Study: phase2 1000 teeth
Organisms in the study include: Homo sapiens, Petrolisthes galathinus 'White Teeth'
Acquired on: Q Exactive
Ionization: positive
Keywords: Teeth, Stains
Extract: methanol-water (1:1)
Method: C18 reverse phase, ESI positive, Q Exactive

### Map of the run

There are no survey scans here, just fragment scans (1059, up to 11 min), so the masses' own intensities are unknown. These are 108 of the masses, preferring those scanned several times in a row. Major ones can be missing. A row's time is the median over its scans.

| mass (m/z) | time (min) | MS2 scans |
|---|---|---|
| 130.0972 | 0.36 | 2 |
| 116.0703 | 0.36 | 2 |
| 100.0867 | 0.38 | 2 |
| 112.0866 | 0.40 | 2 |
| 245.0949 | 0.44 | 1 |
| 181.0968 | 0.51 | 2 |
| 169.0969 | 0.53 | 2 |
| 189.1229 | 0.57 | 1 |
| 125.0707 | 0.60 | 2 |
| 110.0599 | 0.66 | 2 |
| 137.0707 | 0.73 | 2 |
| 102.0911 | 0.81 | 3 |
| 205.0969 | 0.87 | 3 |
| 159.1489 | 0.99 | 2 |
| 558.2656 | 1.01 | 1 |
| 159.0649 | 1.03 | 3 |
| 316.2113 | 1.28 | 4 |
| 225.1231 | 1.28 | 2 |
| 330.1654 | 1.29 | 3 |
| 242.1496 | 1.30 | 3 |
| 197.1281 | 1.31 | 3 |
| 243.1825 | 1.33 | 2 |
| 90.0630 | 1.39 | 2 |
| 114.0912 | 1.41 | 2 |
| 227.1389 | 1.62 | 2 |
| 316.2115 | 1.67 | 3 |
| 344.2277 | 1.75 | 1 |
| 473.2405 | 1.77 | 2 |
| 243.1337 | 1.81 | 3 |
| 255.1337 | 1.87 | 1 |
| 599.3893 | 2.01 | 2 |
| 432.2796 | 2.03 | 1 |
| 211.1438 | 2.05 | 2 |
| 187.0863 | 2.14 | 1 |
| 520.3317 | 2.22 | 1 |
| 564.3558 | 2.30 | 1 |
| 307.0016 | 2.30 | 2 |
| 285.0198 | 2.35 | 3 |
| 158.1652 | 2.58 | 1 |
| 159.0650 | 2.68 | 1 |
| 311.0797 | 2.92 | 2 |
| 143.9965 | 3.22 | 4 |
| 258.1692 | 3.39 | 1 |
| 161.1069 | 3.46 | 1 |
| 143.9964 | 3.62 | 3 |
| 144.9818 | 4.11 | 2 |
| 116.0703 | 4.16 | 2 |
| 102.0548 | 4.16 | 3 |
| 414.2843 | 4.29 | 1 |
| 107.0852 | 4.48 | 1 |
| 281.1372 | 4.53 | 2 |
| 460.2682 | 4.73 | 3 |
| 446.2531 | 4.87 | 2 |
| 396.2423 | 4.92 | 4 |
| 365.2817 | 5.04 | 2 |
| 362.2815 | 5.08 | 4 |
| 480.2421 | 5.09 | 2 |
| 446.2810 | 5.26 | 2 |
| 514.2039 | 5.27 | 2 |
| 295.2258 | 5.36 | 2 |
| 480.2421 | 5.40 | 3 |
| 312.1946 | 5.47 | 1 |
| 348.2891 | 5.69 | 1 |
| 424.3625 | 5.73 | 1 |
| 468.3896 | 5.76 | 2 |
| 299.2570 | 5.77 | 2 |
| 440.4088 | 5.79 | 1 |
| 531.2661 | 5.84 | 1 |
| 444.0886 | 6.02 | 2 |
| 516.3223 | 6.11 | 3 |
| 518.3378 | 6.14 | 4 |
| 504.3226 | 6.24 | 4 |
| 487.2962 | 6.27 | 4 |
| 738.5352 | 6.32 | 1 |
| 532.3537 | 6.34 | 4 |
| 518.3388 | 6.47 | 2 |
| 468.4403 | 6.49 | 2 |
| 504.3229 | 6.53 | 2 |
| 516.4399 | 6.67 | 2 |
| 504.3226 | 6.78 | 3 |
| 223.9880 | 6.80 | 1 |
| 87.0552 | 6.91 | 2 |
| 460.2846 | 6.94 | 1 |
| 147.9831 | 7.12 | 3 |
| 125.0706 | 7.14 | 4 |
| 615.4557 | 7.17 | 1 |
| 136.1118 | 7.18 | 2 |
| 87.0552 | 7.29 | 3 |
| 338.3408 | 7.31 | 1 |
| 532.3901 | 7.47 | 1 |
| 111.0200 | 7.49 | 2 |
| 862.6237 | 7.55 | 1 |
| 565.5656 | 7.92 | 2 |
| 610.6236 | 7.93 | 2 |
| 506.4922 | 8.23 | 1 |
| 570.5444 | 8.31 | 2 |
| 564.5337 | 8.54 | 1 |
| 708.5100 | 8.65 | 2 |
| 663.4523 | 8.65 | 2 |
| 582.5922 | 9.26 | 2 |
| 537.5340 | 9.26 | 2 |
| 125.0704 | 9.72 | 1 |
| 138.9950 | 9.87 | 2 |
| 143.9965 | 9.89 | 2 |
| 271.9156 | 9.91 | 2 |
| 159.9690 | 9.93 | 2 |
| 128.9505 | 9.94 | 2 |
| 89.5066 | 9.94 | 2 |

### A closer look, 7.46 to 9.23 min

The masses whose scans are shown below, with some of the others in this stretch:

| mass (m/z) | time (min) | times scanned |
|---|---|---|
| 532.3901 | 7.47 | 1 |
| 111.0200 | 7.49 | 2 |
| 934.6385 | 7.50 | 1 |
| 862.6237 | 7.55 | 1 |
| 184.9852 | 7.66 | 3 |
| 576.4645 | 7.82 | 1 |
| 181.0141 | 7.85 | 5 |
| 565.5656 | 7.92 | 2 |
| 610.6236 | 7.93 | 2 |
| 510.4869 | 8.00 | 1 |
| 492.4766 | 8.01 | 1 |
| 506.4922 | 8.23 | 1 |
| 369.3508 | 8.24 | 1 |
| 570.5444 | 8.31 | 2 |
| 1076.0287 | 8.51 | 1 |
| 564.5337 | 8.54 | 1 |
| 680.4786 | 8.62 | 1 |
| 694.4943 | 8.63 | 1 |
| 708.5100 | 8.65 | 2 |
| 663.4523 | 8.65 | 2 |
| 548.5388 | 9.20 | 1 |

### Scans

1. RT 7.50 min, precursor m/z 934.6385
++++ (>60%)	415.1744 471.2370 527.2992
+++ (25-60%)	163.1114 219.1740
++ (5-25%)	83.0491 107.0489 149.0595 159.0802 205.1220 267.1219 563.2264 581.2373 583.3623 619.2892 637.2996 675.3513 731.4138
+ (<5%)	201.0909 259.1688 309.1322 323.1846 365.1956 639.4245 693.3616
Likely CC(C)(C)c1cc(CCC(=O)OCC(CO)(COC(=O)CCc2cc(C(C)(C)C)c(O)c(C(C)(C)C)c2)COC(=O)CCc2cc(C(C)(C)C)c(O)c(C(C)(C)C)c2)cc(C(C)(C)C)c1O (C56H84O10, [M+NH4]+).
Structure candidates for C56H84O10 [M+NH4]+, most likely first: CC(C)(C)c1cc(CCC(=O)OCC(CO)(COC(=O)CCc2cc(C(C)(C)C)c(O)c(C(C)(C)C)c2)COC(=O)CCc2cc(C(C)(C)C)c(O)c(C(C)(C)C)c2)cc(C(C)(C)C)c1O, p=0.75 | none of these, p=0.25
Peak assignments: 83.0491: C5H7O+ | 107.0489: C7H7O+ hydroxybenzyl | 149.0595: C9H9O2+ | 159.0802: C11H11O+ | 163.1114: C11H15O+ | 205.1220: C13H17O2+ | 219.1740: C15H23O+ | 267.1219: C14H19O5+ | 309.1322: C16H21O6+ | 365.1956: C20H29O6+ | 415.1744: C23H27O7+ | 471.2370: C27H35O7+ | 527.2992: C31H43O7+ | 581.2373: C32H37O10+ | 583.3623: C35H51O7+ | 637.2996: C36H45O10+ | 639.4245: C39H59O7+ | 693.3616: C40H53O10+

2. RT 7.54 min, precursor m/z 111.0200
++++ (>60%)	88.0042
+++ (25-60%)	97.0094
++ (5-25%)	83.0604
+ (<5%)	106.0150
Best ion formula, uncertain: C2H8O3P+. This scan alone may not settle the call. Some main peaks are unassigned, so the spectrum may be mixed.

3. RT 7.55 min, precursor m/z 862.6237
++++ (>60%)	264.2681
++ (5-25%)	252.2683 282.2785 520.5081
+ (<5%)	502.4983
Lipid Hex2Cer 18:1;O2/16:0 (C46H87NO13, [M+H]+), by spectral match. Double-bond positions are not determined. (dihexosylceramide).
Peak assignments: 252.2683: C17H34N+ | 264.2681: C18H34N+ | 282.2785: C18H36NO+ | 502.4983: C34H64NO+ | 520.5081: C34H66NO2+

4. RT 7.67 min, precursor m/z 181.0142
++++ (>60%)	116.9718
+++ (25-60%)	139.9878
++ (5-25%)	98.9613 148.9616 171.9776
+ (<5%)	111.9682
Likely inorganic or metal-containing ion.

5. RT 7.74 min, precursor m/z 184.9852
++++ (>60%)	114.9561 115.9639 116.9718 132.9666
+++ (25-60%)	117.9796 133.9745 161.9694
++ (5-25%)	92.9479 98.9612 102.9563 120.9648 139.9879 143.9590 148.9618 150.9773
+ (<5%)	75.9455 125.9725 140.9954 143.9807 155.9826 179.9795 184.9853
Likely inorganic or metal-containing ion.

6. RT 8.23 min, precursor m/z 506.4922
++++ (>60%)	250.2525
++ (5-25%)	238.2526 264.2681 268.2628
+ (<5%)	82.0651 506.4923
Ion C33H64NO2+, likely [M+H-H2O]+ of C33H65NO3; structure open. Class: Sphingolipids.
Peak assignments: 82.0651: C5H8N+ | 238.2526: C16H32N+ | 250.2525: C17H32N+ | 264.2681: C18H34N+ | 268.2628: C17H34NO+ | 506.4923: C33H64NO2+ (precursor)

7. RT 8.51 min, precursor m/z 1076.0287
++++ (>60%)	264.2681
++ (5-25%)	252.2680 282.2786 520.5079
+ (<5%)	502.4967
Ion formula C68H135N2O6+; adduct and structure open. Class: Sphingolipids.
Peak assignments: 252.2680: C17H34N+ | 264.2681: C18H34N+ | 282.2786: C18H36NO+ | 502.4967: C34H64NO+

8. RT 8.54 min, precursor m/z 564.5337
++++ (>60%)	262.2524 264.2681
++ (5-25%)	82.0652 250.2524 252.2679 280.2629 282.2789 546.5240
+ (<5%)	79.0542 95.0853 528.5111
Lipid: Cer 36:2;O2 (C36H69NO3, [M+H]+).
Peak assignments: 82.0652: C5H8N+ | 250.2524: C17H32N+ | 252.2679: C17H34N+ | 262.2524: C18H32N+ | 264.2681: C18H34N+ | 280.2629: C18H34NO+ | 282.2789: C18H36NO+ | 546.5240: C36H68NO2+ (loss of H2O)

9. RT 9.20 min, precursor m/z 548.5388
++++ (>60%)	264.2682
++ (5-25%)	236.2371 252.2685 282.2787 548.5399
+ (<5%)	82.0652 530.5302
The fragments point to ceramide: Cer 18:1;O2/18:0, C36H71NO3, [M+H-H2O]+. Double-bond positions are not determined.
Peak assignments: 82.0652: C5H8N+ | 236.2371: C16H30N+ | 252.2685: C17H34N+ | 264.2682: C18H34N+ | 282.2787: C18H36NO+ | 548.5399: C36H70NO2+ (precursor)

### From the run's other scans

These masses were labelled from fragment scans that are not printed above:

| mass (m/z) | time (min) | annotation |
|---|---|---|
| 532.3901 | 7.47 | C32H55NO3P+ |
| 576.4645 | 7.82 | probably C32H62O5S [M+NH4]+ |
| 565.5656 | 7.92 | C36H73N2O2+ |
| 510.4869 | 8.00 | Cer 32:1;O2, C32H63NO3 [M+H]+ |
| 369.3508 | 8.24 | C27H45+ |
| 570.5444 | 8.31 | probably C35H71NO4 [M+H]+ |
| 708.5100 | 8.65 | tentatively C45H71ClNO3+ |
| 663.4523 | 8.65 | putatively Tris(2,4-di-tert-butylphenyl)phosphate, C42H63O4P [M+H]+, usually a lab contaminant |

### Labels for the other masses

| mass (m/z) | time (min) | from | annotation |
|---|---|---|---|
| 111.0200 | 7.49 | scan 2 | tentatively C2H8O3P+ (the spectrum may be mixed) |
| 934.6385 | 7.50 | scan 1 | likely CC(C)(C)c1cc(CCC(=O)OCC(CO)(COC(=O)CCc2cc(C(C)(C)C)c(O)c(C(C)(C)C)c2)COC(=O)CCc2cc(C(C)(C)C)c(O)c(C(C)(C)C)c2)cc(C(C)(C)C)c1O, C56H84O10 [M+NH4]+, usually a lab contaminant |
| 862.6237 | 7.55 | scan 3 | putatively Hex2Cer 18:1;O2/16:0, C46H87NO13 [M+H]+ |
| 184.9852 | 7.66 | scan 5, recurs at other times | probably an inorganic or metal-containing ion (perhaps background, or a peak's tail) |
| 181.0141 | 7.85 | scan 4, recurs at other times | probably an inorganic or metal-containing ion (perhaps background, or a peak's tail) |
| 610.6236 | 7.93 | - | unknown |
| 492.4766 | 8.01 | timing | probably [M+H-H2O]+ of the molecule that gives 510.4869 (Cer 32:1;O2) |
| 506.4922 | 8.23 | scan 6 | probably C33H65NO3 [M+H-H2O]+ |
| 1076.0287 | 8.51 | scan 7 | C68H135N2O6+ |
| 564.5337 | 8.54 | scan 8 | Cer 36:2;O2, C36H69NO3 [M+H]+ |
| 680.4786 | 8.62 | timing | probably [M+NH4]+ of the molecule that gives 663.4523 (putatively Tris(2,4-di-tert-butylphenyl)phosphate), usually a lab contaminant |
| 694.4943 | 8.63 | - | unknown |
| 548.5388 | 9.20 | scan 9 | Cer 18:1;O2/18:0, C36H71NO3 [M+H-H2O]+ |

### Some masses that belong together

- At 8.00 min, 2 masses probably come from one molecule, Cer 32:1;O2 (C32H63NO3): 510.4869 [M+H]+ and 492.4766 [M+H-H2O]+.
- At 8.65 min, 2 masses probably come from one molecule, putatively Tris(2,4-di-tert-butylphenyl)phosphate (C42H63O4P), usually a lab contaminant: 663.4523 [M+H]+ and 680.4786 [M+NH4]+.